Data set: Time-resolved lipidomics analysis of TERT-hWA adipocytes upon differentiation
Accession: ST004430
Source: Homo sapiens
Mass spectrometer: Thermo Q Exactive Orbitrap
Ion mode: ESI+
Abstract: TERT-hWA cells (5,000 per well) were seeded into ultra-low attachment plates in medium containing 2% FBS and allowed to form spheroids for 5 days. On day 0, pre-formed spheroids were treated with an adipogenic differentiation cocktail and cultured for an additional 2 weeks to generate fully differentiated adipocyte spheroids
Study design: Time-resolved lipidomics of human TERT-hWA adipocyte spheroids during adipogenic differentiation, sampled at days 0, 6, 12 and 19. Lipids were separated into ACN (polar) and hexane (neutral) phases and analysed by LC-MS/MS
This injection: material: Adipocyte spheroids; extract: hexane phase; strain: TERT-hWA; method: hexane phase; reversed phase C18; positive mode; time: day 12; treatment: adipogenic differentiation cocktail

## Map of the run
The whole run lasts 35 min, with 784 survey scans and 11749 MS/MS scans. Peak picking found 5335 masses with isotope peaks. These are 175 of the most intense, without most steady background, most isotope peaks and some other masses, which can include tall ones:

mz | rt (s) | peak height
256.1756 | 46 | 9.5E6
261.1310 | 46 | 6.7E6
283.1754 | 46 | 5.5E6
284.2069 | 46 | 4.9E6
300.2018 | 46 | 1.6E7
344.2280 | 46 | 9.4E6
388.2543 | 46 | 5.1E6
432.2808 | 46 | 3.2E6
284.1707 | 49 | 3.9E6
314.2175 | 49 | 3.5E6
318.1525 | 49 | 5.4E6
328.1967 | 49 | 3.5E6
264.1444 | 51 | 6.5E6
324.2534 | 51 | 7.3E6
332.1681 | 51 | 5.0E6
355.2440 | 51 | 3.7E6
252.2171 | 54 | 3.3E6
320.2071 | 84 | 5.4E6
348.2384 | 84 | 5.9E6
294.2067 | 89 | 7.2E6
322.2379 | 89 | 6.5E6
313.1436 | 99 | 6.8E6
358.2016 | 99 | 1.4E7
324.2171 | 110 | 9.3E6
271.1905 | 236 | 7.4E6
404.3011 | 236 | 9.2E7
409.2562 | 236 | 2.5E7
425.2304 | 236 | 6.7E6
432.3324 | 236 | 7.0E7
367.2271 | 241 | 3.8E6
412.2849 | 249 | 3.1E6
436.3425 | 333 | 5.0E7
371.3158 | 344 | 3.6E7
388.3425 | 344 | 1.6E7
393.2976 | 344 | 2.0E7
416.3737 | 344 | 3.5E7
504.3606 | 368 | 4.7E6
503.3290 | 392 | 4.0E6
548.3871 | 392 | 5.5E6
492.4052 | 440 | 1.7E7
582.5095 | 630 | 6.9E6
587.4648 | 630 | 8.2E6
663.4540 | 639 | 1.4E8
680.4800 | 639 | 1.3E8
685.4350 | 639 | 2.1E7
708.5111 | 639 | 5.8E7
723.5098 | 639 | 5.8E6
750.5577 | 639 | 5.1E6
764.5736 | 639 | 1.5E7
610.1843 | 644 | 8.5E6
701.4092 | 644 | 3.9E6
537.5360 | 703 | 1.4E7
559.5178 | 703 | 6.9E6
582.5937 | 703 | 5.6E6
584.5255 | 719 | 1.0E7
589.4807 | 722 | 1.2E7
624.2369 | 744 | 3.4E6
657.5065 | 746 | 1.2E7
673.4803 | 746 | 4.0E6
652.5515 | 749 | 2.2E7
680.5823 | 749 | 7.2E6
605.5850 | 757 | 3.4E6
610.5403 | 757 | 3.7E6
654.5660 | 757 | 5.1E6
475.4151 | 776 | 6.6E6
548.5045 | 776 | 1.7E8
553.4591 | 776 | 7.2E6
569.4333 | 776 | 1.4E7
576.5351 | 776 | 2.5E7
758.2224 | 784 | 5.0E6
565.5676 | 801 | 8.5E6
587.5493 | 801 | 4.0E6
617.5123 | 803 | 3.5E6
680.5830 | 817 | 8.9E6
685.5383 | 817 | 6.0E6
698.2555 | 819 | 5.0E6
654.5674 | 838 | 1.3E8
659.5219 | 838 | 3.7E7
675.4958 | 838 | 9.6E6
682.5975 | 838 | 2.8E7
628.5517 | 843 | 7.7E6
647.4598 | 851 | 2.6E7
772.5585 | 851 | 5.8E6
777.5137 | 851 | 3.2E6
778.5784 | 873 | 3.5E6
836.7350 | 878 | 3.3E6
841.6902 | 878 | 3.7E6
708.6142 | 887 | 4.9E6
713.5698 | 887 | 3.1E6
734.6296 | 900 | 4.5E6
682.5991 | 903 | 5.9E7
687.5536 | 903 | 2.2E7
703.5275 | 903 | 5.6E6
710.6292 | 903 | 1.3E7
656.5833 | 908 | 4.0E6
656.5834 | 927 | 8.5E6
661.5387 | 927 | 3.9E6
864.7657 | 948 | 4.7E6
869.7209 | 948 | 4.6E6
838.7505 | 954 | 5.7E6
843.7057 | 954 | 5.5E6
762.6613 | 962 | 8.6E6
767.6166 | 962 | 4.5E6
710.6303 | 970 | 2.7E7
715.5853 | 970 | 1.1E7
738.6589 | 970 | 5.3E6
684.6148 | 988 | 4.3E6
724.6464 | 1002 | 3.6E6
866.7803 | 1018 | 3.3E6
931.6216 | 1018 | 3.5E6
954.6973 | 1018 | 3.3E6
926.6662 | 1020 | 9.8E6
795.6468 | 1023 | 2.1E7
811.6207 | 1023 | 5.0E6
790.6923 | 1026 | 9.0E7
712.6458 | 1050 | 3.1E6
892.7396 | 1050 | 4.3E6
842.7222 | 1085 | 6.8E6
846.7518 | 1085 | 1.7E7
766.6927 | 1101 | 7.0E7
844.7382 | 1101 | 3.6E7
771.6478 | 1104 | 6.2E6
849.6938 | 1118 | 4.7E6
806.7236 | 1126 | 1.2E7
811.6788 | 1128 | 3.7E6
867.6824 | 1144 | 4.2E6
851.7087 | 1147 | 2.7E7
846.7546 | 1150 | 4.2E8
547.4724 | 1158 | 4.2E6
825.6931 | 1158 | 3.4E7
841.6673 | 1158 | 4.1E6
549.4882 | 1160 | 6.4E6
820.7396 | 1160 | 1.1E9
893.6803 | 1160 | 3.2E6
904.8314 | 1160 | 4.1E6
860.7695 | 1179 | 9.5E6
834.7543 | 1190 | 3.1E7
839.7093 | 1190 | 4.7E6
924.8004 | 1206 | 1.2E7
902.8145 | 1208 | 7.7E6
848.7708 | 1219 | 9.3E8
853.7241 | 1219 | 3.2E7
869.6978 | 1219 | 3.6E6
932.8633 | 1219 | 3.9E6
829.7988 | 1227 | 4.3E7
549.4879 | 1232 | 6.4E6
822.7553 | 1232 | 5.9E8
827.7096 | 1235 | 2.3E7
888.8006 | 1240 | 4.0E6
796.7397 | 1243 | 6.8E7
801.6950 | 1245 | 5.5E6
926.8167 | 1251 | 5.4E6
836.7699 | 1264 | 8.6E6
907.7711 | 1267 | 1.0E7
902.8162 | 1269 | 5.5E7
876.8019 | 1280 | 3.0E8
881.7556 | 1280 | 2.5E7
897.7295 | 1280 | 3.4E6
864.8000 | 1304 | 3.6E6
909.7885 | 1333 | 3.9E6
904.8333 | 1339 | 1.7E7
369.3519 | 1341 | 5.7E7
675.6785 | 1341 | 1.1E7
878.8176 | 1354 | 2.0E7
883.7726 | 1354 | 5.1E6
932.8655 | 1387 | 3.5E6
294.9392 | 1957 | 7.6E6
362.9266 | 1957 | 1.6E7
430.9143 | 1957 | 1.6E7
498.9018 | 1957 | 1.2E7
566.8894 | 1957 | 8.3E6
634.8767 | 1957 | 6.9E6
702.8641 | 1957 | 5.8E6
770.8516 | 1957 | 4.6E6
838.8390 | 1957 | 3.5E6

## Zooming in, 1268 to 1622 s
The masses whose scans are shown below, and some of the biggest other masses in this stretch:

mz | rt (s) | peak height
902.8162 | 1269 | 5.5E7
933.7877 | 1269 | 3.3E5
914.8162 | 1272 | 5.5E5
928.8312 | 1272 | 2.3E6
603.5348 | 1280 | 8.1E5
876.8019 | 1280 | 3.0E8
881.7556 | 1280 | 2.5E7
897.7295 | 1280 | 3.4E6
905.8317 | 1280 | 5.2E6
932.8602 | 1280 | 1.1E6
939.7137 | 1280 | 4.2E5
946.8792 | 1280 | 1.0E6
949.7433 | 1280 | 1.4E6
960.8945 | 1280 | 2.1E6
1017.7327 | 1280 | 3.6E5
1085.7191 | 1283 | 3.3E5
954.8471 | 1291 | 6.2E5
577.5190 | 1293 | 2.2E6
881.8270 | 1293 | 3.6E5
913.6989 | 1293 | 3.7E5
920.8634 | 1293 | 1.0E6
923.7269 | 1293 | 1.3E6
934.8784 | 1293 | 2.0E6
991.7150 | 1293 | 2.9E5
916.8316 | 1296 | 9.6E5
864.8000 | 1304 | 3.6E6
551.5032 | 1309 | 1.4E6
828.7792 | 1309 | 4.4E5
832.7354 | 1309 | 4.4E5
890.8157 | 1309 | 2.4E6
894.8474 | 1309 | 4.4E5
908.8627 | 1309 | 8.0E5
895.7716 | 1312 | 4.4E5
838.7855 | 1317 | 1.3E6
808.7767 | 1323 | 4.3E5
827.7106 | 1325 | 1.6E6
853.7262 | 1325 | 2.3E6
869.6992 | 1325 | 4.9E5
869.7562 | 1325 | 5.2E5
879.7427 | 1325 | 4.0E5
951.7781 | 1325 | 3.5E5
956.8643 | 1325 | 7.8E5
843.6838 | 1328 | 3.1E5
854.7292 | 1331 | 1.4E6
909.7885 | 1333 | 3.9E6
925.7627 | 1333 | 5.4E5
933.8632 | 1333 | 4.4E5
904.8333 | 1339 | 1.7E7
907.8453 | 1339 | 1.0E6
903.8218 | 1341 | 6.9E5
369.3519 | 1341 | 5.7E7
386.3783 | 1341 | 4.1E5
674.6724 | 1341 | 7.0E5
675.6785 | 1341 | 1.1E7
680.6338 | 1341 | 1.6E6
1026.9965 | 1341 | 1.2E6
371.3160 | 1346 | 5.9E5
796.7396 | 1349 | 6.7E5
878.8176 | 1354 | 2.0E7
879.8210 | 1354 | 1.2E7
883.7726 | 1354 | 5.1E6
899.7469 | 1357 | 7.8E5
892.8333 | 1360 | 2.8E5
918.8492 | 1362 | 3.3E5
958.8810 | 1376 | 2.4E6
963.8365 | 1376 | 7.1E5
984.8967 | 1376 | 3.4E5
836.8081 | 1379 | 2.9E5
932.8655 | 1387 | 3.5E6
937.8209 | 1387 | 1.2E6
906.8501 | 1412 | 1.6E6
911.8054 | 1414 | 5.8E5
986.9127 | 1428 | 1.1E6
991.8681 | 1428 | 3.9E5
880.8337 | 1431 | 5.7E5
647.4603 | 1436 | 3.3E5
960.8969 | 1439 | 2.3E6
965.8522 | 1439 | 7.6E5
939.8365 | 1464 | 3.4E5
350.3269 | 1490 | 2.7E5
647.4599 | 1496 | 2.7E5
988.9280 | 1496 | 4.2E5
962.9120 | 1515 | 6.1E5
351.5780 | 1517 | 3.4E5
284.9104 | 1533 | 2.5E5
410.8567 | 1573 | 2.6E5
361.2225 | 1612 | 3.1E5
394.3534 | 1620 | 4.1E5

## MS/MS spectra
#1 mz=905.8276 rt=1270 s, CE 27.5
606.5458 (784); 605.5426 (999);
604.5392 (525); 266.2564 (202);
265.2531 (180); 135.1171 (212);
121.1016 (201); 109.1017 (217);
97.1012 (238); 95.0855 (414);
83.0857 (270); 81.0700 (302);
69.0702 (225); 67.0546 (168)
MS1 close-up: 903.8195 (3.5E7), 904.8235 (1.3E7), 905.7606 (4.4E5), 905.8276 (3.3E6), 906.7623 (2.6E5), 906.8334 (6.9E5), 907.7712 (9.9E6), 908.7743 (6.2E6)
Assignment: Composition C56H109N2O6+; not identified further. Another ion of the same compound would help confirm this. Estimated probability 0.98.
Peak assignments:
67.0546: C5H7+
69.0702: C5H9+
81.0700: C6H9+
83.0857: C6H11+
95.0855: C7H11+
97.1012: C7H13+
109.1017: C8H13+
121.1016: C9H13+
135.1171: C10H15+
265.2531: C18H33O+
605.5426: C38H71NO4+•
606.5458: C38H72NO4+

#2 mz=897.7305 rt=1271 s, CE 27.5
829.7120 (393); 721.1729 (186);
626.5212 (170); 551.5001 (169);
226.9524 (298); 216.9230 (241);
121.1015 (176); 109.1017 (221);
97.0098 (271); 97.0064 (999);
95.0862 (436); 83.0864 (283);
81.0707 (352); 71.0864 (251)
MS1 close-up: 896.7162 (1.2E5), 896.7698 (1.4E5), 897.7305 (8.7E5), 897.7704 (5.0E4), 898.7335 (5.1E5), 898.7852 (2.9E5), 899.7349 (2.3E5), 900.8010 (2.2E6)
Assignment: Tentative composition C55H102KO6+.
Peak assignments:
71.0864: C5H11+
81.0707: C6H9+
83.0864: C6H11+
95.0862: C7H11+
97.0064: C3H6KO+
109.1017: C8H13+
121.1015: C9H13+
551.5001: C37H68K+
829.7120: C51H98KO5+ (loss of C4H4O)

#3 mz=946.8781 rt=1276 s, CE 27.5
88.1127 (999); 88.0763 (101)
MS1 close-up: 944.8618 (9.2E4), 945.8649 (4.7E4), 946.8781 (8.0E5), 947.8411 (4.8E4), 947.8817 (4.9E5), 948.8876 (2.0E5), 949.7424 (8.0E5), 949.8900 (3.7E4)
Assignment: Composition C60H116NO6+; not identified further. Estimated probability 0.90. Class: Glycerolipids. A better scan would help confirm this.

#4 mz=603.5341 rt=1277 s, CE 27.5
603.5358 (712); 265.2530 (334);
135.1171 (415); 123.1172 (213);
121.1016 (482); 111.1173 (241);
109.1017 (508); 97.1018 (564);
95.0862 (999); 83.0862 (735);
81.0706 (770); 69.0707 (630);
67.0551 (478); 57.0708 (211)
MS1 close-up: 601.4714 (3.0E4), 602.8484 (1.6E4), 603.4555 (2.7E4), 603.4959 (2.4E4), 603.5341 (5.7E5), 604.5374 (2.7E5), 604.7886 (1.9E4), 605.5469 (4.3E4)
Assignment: Composition C39H71O4+; not identified further. Estimated probability 1.00. Class: Glycerolipids.
Peak assignments:
57.0708: C4H9+
67.0551: C5H7+
69.0707: C5H9+
81.0706: C6H9+
83.0862: C6H11+
95.0862: C7H11+
97.1018: C7H13+
109.1017: C8H13+
111.1173: C8H15+
121.1016: C9H13+
123.1172: C9H15+
135.1171: C10H15+
265.2530: C18H33O+
603.5358: C39H71O4+ precursor

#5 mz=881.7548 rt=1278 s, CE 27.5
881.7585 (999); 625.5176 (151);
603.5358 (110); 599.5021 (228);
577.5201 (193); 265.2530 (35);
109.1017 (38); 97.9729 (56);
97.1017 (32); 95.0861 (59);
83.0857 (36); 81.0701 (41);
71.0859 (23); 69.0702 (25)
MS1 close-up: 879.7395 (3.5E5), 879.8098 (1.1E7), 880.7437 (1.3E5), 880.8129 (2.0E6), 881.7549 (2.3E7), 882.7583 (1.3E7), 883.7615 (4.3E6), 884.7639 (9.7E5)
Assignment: Elutes with scan 2, and the two masses fit one molecule, C55H102O6, as [M+K]+ there and [M+Na]+ here. That would make the ion C55H102NaO6+.
Peak assignments:
69.0702: C5H9+
71.0859: C5H11+
81.0701: C6H9+
83.0857: C6H11+
95.0861: C7H11+
97.1017: C7H13+
109.1017: C8H13+
265.2530: C18H33O+
599.5021: C37H68NaO4+
625.5176: C39H70NaO4+
881.7585: C55H102NaO6+ precursor

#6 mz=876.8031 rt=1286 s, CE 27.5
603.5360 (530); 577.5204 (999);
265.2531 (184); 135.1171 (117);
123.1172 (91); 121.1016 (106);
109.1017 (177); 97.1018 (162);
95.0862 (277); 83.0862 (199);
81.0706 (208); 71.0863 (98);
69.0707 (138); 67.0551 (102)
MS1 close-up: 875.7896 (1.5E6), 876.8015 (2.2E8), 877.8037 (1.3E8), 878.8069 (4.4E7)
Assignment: Elutes with scan 5, and together they fit one molecule, C55H102O6, as [M+Na]+ there and [M+NH4]+ here. Lipid: TG 52:2 (C55H102O6, [M+NH4]+).
Peak assignments:
67.0551: C5H7+
69.0707: C5H9+
71.0863: C5H11+
81.0706: C6H9+
83.0862: C6H11+
95.0862: C7H11+
97.1018: C7H13+
109.1017: C8H13+
121.1016: C9H13+
123.1172: C9H15+
135.1171: C10H15+
265.2531: C18H33O+
577.5204: C37H69O4+
603.5360: C39H71O4+

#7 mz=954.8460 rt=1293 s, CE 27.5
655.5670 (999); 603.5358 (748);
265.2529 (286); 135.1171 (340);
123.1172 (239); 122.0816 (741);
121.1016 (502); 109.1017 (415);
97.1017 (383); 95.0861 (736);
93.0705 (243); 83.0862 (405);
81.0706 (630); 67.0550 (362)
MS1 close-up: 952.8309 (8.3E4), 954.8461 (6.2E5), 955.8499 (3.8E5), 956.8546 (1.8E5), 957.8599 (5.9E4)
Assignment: Composition C61H112NO6+; not identified further. Estimated probability 1.00. Class: Glycerolipids.
Peak assignments:
67.0550: C5H7+
81.0706: C6H9+
83.0862: C6H11+
93.0705: C7H9+
95.0861: C7H11+
97.1017: C7H13+
109.1017: C8H13+
121.1016: C9H13+
123.1172: C9H15+
135.1171: C10H15+
265.2529: C18H33O+
603.5358: C39H71O4+
655.5670: C43H75O4+

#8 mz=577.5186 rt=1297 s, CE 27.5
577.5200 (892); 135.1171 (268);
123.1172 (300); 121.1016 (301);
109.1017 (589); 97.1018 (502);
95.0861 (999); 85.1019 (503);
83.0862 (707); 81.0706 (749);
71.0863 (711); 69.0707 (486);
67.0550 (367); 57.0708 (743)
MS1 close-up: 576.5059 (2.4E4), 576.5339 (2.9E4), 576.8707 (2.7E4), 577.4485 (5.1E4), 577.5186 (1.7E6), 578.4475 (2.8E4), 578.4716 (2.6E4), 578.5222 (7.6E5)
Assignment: Composition C37H69O4+; not identified further. Estimated probability 1.00.
Peak assignments:
57.0708: C4H9+
67.0550: C5H7+
69.0707: C5H9+
71.0863: C5H11+
81.0706: C6H9+
83.0862: C6H11+
85.1019: C6H13+
95.0861: C7H11+
97.1018: C7H13+
109.1017: C8H13+
121.1016: C9H13+
123.1172: C9H15+
135.1171: C10H15+
577.5200: C37H69O4+ precursor

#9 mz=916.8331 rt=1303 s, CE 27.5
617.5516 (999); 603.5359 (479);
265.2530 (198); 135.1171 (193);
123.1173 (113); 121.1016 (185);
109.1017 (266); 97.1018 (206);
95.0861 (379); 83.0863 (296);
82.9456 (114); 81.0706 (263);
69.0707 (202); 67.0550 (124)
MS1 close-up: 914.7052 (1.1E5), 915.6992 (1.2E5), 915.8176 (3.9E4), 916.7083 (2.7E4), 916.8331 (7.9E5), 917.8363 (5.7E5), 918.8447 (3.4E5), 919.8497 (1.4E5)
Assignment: Lipid: TG 55:3 (C58H106O6, [M+NH4]+). Only the total of carbons and double bonds is known.
Peak assignments:
67.0550: C5H7+
69.0707: C5H9+
81.0706: C6H9+
83.0863: C6H11+
95.0861: C7H11+
97.1018: C7H13+
109.1017: C8H13+
121.1016: C9H13+
123.1173: C9H15+
135.1171: C10H15+
265.2530: C18H33O+
603.5359: C39H71O4+
617.5516: C40H73O4+

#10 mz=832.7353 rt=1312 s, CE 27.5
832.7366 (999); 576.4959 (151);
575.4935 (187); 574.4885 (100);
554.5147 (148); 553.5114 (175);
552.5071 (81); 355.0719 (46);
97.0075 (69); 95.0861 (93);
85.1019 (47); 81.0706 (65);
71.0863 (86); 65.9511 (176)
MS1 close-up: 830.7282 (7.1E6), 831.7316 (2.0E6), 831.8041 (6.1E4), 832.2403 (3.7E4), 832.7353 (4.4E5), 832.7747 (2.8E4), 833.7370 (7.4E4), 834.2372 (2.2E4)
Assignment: Small ions: 95.0861 C7H11+, 85.1019 C6H13+, 81.0706 C6H9+, 71.0863 C5H11+. No confident formula. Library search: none.

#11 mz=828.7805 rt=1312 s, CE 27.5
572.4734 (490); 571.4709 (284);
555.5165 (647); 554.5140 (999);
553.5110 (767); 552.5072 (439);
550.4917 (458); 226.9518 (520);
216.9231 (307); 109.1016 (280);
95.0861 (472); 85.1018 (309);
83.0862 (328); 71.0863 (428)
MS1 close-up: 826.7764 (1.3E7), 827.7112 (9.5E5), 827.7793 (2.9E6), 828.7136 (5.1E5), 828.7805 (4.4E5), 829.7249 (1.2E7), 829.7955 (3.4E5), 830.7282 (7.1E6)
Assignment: Small ions: 109.1016 C8H13+, 95.0861 C7H11+, 85.1018 C6H13+, 83.0862 C6H11+, 71.0863 C5H11+. No confident formula. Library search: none. The spectrum may be mixed.

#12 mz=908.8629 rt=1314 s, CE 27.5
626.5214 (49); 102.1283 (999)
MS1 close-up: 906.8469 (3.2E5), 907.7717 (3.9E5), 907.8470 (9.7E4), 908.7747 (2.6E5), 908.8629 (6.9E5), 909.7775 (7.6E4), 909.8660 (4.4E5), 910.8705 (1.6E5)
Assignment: Tentative composition C57H114NO6+. Estimated probability 0.66.

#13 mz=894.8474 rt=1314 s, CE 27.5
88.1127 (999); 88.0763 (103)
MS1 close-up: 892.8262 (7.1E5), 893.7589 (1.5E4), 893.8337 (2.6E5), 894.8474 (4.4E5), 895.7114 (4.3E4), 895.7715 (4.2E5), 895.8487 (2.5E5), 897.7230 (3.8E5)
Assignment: Tentative composition C56H112NO6+. Estimated probability 0.86.

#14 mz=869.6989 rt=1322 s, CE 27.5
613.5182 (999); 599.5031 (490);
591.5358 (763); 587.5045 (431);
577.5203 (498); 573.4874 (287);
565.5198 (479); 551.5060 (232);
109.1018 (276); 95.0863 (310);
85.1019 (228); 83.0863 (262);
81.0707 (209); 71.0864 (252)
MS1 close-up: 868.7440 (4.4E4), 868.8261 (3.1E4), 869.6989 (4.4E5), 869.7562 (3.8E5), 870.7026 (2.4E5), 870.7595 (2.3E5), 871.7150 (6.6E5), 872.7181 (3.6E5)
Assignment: Composition C53H98KO6+; not identified further. Estimated probability 0.96. Class: Glycerolipids. Another ion of the same compound would help confirm this.
Peak assignments:
71.0864: C5H11+
81.0707: C6H9+
83.0863: C6H11+
85.1019: C6H13+
95.0863: C7H11+
109.1018: C8H13+
551.5060: C35H67O4+
565.5198: C36H69O4+
577.5203: C37H69O4+
587.5045: C38H67O4+
591.5358: C38H71O4+

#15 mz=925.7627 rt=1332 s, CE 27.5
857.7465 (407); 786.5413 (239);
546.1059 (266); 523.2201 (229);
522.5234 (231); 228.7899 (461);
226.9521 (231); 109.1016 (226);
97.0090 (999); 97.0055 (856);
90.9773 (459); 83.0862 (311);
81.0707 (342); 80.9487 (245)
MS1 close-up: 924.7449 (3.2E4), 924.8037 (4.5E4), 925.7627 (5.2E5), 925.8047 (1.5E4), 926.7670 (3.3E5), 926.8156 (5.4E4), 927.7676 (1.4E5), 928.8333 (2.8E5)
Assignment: Composition C57H106KO6+; not identified further. Another ion of the same compound would help confirm this. Some main peaks are unassigned, so the spectrum may be mixed.

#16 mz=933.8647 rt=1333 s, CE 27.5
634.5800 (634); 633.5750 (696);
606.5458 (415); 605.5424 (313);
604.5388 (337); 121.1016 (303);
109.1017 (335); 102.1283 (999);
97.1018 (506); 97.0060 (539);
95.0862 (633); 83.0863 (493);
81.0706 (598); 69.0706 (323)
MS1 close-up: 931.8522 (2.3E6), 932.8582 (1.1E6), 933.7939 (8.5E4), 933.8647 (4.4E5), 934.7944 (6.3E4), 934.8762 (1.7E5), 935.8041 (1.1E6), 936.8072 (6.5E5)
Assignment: Small ions: 121.1016 C9H13+, 109.1017 C8H13+, 102.1283 C6H16N+, 97.1018 C7H13+, 95.0862 C7H11+, 83.0863 C6H11+, 81.0706 C6H9+, 69.0706 C5H9+. No confident formula. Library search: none.

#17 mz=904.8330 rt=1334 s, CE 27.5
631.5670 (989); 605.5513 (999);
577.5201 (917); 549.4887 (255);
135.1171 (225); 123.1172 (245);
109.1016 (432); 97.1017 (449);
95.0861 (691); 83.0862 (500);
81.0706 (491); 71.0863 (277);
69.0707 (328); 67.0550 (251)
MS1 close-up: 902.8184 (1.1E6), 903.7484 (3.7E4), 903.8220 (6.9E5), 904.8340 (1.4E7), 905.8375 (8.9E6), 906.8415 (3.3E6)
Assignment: Appears at about the same time as scan 15, and the two masses fit one molecule, C57H106O6, as [M+K]+ there and [M+NH4]+ here. Level 3: TG 54:2 | C57H106O6 | [M+NH4]+.
Peak assignments:
67.0550: C5H7+
69.0707: C5H9+
71.0863: C5H11+
81.0706: C6H9+
83.0862: C6H11+
95.0861: C7H11+
97.1017: C7H13+
109.1016: C8H13+
123.1172: C9H15+
135.1171: C10H15+
549.4887: C35H65O4+
577.5201: C37H69O4+
605.5513: C39H73O4+
631.5670: C41H75O4+

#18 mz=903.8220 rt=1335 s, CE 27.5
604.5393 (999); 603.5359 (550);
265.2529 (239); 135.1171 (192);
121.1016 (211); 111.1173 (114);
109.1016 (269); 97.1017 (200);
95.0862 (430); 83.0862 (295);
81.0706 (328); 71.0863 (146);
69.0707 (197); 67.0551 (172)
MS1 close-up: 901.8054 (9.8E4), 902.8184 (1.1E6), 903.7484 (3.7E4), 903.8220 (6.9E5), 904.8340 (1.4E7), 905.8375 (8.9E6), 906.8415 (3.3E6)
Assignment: Composition C57H108NO6+; not identified further. Estimated probability 0.97. Class: Glycerolipids. What was isolated is the M+1 isotope of that ion.

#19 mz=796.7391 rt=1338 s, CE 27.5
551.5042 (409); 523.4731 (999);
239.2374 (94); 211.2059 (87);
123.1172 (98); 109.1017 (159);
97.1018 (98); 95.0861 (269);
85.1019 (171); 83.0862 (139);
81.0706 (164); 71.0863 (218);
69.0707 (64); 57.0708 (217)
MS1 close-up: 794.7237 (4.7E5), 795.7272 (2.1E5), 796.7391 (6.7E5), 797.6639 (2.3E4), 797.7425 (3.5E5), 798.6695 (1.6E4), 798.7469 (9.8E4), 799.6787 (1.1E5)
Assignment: Lipid: TG 46:0 (C49H94O6, [M+NH4]+). Only the total of carbons and double bonds is known.
Peak assignments:
57.0708: C4H9+
69.0707: C5H9+
71.0863: C5H11+
81.0706: C6H9+
83.0862: C6H11+
85.1019: C6H13+
95.0861: C7H11+
97.1018: C7H13+
109.1017: C8H13+
123.1172: C9H15+
211.2059: C14H27O+
239.2374: C16H31O+
523.4731: C33H63O4+
551.5042: C35H67O4+

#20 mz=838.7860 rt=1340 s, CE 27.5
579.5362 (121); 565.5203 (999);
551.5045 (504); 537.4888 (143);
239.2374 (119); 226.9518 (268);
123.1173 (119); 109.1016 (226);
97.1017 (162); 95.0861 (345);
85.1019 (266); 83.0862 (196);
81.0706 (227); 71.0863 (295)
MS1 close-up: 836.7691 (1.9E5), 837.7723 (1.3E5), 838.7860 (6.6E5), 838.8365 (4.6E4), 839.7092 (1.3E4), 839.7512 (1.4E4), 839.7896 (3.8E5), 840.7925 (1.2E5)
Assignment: Level 3: TG 49:0 | C52H100O6 | [M+NH4]+.
Peak assignments:
71.0863: C5H11+
81.0706: C6H9+
83.0862: C6H11+
85.1019: C6H13+
95.0861: C7H11+
97.1017: C7H13+
109.1016: C8H13+
123.1173: C9H15+
239.2374: C16H31O+
537.4888: C34H65O4+
551.5045: C35H67O4+
565.5203: C36H69O4+
579.5362: C37H71O4+

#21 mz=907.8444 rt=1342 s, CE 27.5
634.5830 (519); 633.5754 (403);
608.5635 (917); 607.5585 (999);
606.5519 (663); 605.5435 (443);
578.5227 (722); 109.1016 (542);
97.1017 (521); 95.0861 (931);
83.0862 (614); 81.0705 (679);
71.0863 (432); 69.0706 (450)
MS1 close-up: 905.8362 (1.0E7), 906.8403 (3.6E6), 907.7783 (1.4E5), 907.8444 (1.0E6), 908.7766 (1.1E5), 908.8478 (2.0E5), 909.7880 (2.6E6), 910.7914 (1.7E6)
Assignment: Composition C56H111N2O6+; not identified further. Another ion of the same compound would help confirm this. Estimated probability 0.98.
Peak assignments:
69.0706: C5H9+
71.0863: C5H11+
81.0705: C6H9+
83.0862: C6H11+
95.0861: C7H11+
97.1017: C7H13+
109.1016: C8H13+
608.5635: C38H74NO4+

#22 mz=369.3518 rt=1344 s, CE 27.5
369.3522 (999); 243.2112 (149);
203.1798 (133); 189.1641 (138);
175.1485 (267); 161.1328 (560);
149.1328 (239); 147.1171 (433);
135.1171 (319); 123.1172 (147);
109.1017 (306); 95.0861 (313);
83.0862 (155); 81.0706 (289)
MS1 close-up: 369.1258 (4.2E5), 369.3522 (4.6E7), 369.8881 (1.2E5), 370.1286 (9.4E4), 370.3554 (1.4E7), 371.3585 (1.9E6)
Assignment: Composition C27H45+; not identified further. Estimated probability 1.00.
Peak assignments:
81.0706: C6H9+
83.0862: C6H11+
95.0861: C7H11+
109.1017: C8H13+
123.1172: C9H15+
135.1171: C10H15+
147.1171: C11H15+
149.1328: C11H17+
161.1328: C12H17+
175.1485: C13H19+
189.1641: C14H21+
203.1798: C15H23+
243.2112: C18H27+
369.3522: C27H45+ precursor

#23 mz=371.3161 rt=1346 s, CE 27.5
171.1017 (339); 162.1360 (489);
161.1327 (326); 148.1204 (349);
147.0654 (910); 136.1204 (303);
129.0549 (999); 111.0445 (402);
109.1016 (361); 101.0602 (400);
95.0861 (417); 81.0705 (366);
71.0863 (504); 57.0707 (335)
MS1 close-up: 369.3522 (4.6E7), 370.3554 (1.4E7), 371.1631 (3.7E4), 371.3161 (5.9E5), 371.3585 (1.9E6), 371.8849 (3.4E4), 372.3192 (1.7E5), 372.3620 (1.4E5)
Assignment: Ion C22H43O4+, likely [M+H]+ of C22H42O4; structure open. Estimated probability 1.00. Class: Fatty Acyls.
Peak assignments:
57.0707: C4H9+
71.0863: C5H11+
81.0705: C6H9+
95.0861: C7H11+
101.0602: C5H9O2+
109.1016: C8H13+
111.0445: C6H7O2+
129.0549: C6H9O3+
147.0654: C6H11O4+
161.1327: C12H17+
171.1017: C9H15O3+

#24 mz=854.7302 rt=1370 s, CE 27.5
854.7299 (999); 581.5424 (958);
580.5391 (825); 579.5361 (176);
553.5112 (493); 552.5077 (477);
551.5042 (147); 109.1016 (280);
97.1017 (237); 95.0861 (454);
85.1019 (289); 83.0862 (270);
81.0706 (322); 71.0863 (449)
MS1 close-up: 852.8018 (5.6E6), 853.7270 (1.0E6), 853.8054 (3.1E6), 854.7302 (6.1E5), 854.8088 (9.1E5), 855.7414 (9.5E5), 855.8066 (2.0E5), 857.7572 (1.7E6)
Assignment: Composition C53H98NaO6+; not identified further. What was isolated is the M+1 isotope of that ion. The spectrum may be mixed.

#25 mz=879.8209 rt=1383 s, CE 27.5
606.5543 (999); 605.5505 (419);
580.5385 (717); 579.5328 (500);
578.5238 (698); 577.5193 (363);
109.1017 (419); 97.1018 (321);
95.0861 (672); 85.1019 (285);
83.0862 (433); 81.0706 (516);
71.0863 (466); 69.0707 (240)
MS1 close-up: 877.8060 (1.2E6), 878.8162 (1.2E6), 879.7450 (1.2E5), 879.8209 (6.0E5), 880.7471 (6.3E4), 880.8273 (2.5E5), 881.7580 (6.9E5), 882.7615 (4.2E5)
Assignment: Composition C55H108NO6+; not identified further. Estimated probability 0.97. Class: Glycerolipids. What was isolated is the M+1 isotope of that ion.

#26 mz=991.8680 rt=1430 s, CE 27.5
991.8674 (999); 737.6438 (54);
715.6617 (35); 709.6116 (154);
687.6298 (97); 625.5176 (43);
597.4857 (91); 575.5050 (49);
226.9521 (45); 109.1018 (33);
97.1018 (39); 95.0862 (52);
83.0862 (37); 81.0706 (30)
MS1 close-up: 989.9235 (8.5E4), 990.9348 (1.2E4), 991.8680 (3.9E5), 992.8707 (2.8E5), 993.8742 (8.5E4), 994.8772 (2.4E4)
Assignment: Tentative composition C63H116NaO6+.
Peak assignments:
81.0706: C6H9+
83.0862: C6H11+
95.0862: C7H11+
97.1018: C7H13+
109.1018: C8H13+
597.4857: C37H66NaO4+
625.5176: C39H70NaO4+
709.6116: C45H82NaO4+
737.6438: C47H86NaO4+
991.8674: C63H116NaO6+ precursor

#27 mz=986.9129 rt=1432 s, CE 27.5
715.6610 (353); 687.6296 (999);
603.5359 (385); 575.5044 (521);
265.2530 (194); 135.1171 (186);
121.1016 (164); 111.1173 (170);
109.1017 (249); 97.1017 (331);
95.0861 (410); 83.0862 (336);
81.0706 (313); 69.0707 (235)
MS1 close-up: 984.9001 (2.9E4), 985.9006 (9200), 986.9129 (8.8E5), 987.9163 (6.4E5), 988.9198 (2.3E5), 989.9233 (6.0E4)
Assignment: triacylglycerol; TG 60:3; C63H116O6; [M+NH4]+. Sum composition; the individual chains are not resolved.
Peak assignments:
69.0707: C5H9+
81.0706: C6H9+
83.0862: C6H11+
95.0861: C7H11+
97.1017: C7H13+
109.1017: C8H13+
111.1173: C8H15+
121.1016: C9H13+
135.1171: C10H15+
265.2530: C18H33O+
575.5044: C37H67O4+
603.5359: C39H71O4+
687.6296: C45H83O4+
715.6610: C47H87O4+

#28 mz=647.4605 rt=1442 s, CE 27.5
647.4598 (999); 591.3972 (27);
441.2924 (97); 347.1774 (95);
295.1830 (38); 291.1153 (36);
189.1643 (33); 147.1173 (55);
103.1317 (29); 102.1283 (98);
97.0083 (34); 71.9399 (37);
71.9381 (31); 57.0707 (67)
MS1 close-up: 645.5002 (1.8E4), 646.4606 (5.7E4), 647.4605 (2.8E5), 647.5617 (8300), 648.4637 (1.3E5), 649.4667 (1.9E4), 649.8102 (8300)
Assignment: Tentative composition C42H64O3P+. Estimated probability 0.82.
Peak assignments:
57.0707: C4H9+
147.1173: C11H15+
189.1643: C14H21+
291.1153: C16H20O3P+
347.1774: C20H28O3P+
591.3972: C38H56O3P+ (loss of C4H8)
647.4598: C42H64O3P+ precursor

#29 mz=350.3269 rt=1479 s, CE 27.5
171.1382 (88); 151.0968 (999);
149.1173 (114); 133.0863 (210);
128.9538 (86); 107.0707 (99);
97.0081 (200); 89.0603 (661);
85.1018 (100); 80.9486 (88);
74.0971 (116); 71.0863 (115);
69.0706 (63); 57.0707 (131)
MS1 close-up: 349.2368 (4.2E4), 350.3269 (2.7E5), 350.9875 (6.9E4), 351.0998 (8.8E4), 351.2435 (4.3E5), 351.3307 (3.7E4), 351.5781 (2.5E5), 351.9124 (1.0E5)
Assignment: Ion C19H44NO4+, likely [M+NH4]+ of C19H40O4; structure open. Estimated probability 0.89.
Candidates for C19H40O4 [M+NH4]+, with the chance of each:
2-[2-(2-tridecoxyethoxy)ethoxy]ethanol, CCCCCCCCCCCCCOCCOCCOCCO 0.49
2-[2-(2-tridecan-2-yloxyethoxy)ethoxy]ethanol, CCCCCCCCCCCC(C)OCCOCCOCCO 0.05
none of these 0.46
Peak assignments:
57.0707: C4H9+
69.0706: C5H9+
71.0863: C5H11+
85.1018: C6H13+
107.0707: C4H11O3+
149.1173: C7H17O3+
151.0968: C6H15O4+
171.1382: C10H19O2+

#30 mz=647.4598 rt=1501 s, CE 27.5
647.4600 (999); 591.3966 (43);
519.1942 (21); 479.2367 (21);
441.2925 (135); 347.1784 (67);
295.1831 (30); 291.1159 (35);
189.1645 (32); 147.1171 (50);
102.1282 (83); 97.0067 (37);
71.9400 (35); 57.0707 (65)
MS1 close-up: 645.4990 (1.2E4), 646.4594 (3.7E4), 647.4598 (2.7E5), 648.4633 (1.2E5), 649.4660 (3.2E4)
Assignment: [M+H]+ of C42H63O3P; a weak lead is Irgafos 168, CC(C)(C)c1ccc(OP(Oc2ccc(C(C)(C)C)cc2C(C)(C)C)Oc2ccc(C(C)(C)C)cc2C(C)(C)C)c(C(C)(C)C)c1 or something close to it. Estimated probability 0.53. Class: Benzene and substituted derivatives.
Candidates for C42H63O3P [M+H]+, with the chance of each:
Irgafos 168, CC(C)(C)c1ccc(OP(Oc2ccc(C(C)(C)C)cc2C(C)(C)C)Oc2ccc(C(C)(C)C)cc2C(C)(C)C)c(C(C)(C)C)c1 0.43
tris(3,5-ditert-butylphenyl) phosphite, CC(C)(C)c1cc(OP(Oc2cc(C(C)(C)C)cc(C(C)(C)C)c2)Oc2cc(C(C)(C)C)cc(C(C)(C)C)c2)cc(C(C)(C)C)c1 0.04
none of these 0.53
Peak assignments:
57.0707: C4H9+
147.1171: C11H15+
189.1645: C14H21+
291.1159: C16H20O3P+
347.1784: C20H28O3P+
591.3966: C38H56O3P+ (loss of C4H8)
647.4600: C42H64O3P+ precursor

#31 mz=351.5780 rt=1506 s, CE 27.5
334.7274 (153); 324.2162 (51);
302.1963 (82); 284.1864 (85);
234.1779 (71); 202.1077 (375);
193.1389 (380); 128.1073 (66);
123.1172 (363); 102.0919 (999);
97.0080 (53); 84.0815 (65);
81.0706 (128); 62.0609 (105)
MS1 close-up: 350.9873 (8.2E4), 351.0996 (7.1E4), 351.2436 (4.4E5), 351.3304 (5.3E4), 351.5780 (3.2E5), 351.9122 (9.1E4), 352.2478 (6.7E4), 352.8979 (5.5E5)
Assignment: Small ions: 128.1073 C7H14NO+, 123.1172 C9H15+, 102.0919 C5H12NO+, 84.0815 C5H10N+, 81.0706 C6H9+, 62.0609 C2H8NO+. No confident formula. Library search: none. The spectrum may be mixed.

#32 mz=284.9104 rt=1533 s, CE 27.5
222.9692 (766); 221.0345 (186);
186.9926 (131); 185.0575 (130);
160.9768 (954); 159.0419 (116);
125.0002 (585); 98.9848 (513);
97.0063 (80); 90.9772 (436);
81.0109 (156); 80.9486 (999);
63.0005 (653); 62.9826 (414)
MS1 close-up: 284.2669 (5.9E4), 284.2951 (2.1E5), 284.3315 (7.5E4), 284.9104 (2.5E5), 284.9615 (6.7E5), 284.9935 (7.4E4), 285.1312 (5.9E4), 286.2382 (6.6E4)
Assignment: Reads as inorganic or metal-containing ion. A better scan would help confirm this. Estimated probability 0.78. The spectrum may be mixed.

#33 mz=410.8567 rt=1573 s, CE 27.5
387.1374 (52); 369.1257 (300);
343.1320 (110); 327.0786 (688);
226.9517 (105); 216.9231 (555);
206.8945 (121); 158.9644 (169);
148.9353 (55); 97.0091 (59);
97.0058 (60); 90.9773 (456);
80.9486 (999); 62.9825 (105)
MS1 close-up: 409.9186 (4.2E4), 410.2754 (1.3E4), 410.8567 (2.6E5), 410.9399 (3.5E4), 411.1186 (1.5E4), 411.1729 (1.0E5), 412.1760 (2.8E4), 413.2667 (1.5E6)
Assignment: Probably not a sample metabolite as such: salt cluster ion, C4H4O8Cl2Na7+. Estimated probability 0.89.

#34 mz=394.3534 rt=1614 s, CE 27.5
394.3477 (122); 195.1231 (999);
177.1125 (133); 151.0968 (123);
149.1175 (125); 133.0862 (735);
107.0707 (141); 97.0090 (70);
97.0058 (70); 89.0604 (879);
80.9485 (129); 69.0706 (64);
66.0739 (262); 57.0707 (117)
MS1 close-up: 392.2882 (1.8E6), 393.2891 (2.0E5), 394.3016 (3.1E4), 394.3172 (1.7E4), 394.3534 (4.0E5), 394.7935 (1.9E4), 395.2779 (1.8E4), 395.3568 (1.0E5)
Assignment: Ion C21H48NO5+, likely [M+NH4]+ of C21H44O5; structure open. Estimated probability 0.88.
Candidates for C21H44O5 [M+NH4]+, with the chance of each:
2-[2-[2-(2-tridecoxyethoxy)ethoxy]ethoxy]ethanol, CCCCCCCCCCCCCOCCOCCOCCOCCO 0.23
CCCCCCCCCCCC(C)OCCOCCOCCOCCO (in silico) 0.04
none of these 0.73
Peak assignments:
57.0707: C4H9+
69.0706: C5H9+
107.0707: C4H11O3+
149.1175: C7H17O3+
151.0968: C6H15O4+
195.1231: C8H19O5+

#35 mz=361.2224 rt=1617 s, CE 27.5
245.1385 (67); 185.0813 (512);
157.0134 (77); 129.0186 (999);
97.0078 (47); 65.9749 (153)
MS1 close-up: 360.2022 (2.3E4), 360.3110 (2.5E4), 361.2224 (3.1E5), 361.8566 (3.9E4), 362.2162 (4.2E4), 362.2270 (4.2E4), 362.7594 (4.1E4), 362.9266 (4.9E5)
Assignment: [M+H]+ of C18H32O7, probably Tributyl citrate, CCCCOC(=O)CC(O)(CC(=O)OCCCC)C(=O)OCCCC. Estimated probability 0.82.
Candidates for C18H32O7 [M+H]+, with the chance of each:
Tributyl citrate, CCCCOC(=O)CC(O)(CC(=O)OCCCC)C(=O)OCCCC 0.82
tris(2-methylpropyl) 2-hydroxypropane-1,2,3-tricarboxylate, CC(C)COC(=O)CC(O)(CC(=O)OCC(C)C)C(=O)OCC(C)C 0.05
none of these 0.13
Peak assignments:
129.0186: C5H5O4+
157.0134: C6H5O5+
185.0813: C9H13O4+
245.1385: C12H21O5+

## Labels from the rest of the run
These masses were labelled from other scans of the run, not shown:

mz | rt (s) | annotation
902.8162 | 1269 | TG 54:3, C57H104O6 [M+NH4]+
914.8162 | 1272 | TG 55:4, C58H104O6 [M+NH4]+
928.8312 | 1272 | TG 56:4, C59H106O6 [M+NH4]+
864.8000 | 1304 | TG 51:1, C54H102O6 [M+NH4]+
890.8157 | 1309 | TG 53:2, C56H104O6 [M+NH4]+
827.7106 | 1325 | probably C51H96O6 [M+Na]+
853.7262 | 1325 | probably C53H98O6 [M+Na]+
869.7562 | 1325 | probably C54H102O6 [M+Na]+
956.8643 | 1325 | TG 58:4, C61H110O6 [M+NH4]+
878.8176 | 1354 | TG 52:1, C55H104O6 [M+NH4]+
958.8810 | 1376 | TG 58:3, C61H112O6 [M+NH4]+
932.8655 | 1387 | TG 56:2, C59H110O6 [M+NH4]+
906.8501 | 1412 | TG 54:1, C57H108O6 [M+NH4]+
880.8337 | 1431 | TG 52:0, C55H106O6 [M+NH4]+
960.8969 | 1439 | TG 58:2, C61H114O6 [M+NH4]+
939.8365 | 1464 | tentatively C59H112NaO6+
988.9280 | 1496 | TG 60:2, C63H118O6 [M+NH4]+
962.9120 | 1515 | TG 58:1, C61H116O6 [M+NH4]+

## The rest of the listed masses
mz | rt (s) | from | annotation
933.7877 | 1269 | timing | probably [M+Na]+ of the molecule that gives 928.8312 (TG 56:4)
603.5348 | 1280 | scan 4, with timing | C39H71O4+, probably an in-source fragment of the molecule that gives 876.8019 (TG 52:2)
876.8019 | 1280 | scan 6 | TG 52:2, C55H102O6 [M+NH4]+
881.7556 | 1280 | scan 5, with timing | probably [M+Na]+ of the molecule that gives 876.8019 (TG 52:2)
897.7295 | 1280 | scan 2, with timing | probably [M+K]+ of the molecule that gives 876.8019 (TG 52:2)
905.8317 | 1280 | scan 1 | probably C56H109N2O6+
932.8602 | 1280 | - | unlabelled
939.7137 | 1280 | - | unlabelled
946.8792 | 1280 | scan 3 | probably C60H116NO6+
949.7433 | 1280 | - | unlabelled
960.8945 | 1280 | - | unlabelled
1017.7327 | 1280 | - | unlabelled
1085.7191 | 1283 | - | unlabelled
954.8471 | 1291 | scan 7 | C61H112NO6+
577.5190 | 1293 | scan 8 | C37H69O4+
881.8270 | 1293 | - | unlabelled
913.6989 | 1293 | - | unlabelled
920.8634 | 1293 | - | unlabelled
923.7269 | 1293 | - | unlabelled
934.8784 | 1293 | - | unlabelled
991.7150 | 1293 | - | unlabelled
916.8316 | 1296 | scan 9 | TG 55:3, C58H106O6 [M+NH4]+
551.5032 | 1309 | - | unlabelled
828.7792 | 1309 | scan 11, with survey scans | probably an isotope peak of 824.7705
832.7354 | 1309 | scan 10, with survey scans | probably an isotope peak of 829.7251
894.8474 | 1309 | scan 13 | tentatively C56H112NO6+
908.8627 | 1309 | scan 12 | tentatively C57H114NO6+
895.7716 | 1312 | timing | probably [M+Na]+ of the molecule that gives 890.8157 (TG 53:2)
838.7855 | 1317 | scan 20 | TG 49:0, C52H100O6 [M+NH4]+
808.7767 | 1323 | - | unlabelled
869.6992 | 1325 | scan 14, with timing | probably [M+K]+ of the molecule that gives 853.7262 (C53H98O6)
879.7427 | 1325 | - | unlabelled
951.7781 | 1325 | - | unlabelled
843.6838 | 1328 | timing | probably [M+K]+ of the molecule that gives 827.7106 (C51H96O6)
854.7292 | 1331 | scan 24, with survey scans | probably an isotope peak of 853.7262
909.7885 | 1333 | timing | probably [M+Na]+ of the molecule that gives 904.8333 (TG 54:2)
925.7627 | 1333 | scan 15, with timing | probably [M+K]+ of the molecule that gives 904.8333 (TG 54:2)
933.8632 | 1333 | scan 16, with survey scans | probably an isotope peak of 930.8483
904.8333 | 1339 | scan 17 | TG 54:2, C57H106O6 [M+NH4]+
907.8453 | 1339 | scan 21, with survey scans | probably an isotope peak of 904.8333, and not the ion that its scan alone suggests
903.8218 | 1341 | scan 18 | perhaps an isotope peak of C57H108NO6+
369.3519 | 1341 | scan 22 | C27H45+
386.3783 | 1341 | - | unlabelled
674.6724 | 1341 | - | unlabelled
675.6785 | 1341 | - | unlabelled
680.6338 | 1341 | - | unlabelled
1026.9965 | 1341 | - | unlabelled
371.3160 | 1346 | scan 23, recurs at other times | probably C22H42O4 [M+H]+ (perhaps background, or a peak's tail)
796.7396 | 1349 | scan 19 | TG 46:0, C49H94O6 [M+NH4]+
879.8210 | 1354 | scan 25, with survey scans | probably an isotope peak of 878.8176
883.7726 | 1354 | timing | probably [M+Na]+ of the molecule that gives 878.8176 (TG 52:1)
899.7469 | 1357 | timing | probably [M+K]+ of the molecule that gives 878.8176 (TG 52:1)
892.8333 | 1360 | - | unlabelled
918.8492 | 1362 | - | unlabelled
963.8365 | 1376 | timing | probably [M+Na]+ of the molecule that gives 958.8810 (TG 58:3)
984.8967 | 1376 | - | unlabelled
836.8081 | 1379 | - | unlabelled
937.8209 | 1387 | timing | probably [M+Na]+ of the molecule that gives 932.8655 (TG 56:2)
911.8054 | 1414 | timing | probably [M+Na]+ of the molecule that gives 906.8501 (TG 54:1)
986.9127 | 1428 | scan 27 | TG 60:3, C63H116O6 [M+NH4]+
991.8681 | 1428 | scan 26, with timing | probably [M+Na]+ of the molecule that gives 986.9127 (TG 60:3)
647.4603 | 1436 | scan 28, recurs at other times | tentatively C42H64O3P+ (perhaps background, or a peak's tail)
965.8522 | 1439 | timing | probably [M+Na]+ of the molecule that gives 960.8969 (TG 58:2)
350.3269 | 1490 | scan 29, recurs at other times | probably C19H40O4 [M+NH4]+ (perhaps background, or a peak's tail)
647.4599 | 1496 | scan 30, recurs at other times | tentatively Irgafos 168 or an isomer, C42H63O3P [M+H]+, usually a lab contaminant (perhaps background, or a peak's tail)
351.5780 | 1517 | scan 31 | unlabelled
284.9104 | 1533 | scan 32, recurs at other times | probably an inorganic or metal-containing ion (perhaps background, or a peak's tail)
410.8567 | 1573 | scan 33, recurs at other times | probably a salt cluster ion (perhaps background, or a peak's tail)
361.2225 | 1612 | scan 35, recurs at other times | likely Tributyl citrate, C18H32O7 [M+H]+, usually a lab contaminant (perhaps background, or a peak's tail)
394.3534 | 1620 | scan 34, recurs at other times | probably C21H44O5 [M+NH4]+ (perhaps background, or a peak's tail)

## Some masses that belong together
- At 1272 s, 2 masses probably come from one molecule, TG 56:4 (C59H106O6): 928.8312 [M+NH4]+ and 933.7877 [M+Na]+.
- At 1280 s, 4 masses probably come from one molecule, TG 52:2 (C55H102O6): 876.8019 [M+NH4]+, 881.7556 [M+Na]+, 897.7295 [M+K]+ and 603.5348 fragment.
- At 1309 s, 2 masses probably come from one molecule, TG 53:2 (C56H104O6): 890.8157 [M+NH4]+ and 895.7716 [M+Na]+.
- At 1325 s, 2 masses probably come from one molecule, C53H98O6: 853.7262 [M+Na]+ and 869.6992 [M+K]+.
- At 1325 s, 2 masses probably come from one molecule, C51H96O6: 827.7106 [M+Na]+ and 843.6838 [M+K]+.
- At 1339 s, 3 masses probably come from one molecule, TG 54:2 (C57H106O6): 904.8333 [M+NH4]+, 909.7885 [M+Na]+ and 925.7627 [M+K]+.
- At 1354 s, 3 masses probably come from one molecule, TG 52:1 (C55H104O6): 878.8176 [M+NH4]+, 883.7726 [M+Na]+ and 899.7469 [M+K]+.
- At 1376 s, 2 masses probably come from one molecule, TG 58:3 (C61H112O6): 958.8810 [M+NH4]+ and 963.8365 [M+Na]+.
- At 1387 s, 2 masses probably come from one molecule, TG 56:2 (C59H110O6): 932.8655 [M+NH4]+ and 937.8209 [M+Na]+.
- At 1412 s, 2 masses probably come from one molecule, TG 54:1 (C57H108O6): 906.8501 [M+NH4]+ and 911.8054 [M+Na]+.
- At 1428 s, 2 masses probably come from one molecule, TG 60:3 (C63H116O6): 986.9127 [M+NH4]+ and 991.8681 [M+Na]+.
- At 1439 s, 2 masses probably come from one molecule, TG 58:2 (C61H114O6): 960.8969 [M+NH4]+ and 965.8522 [M+Na]+.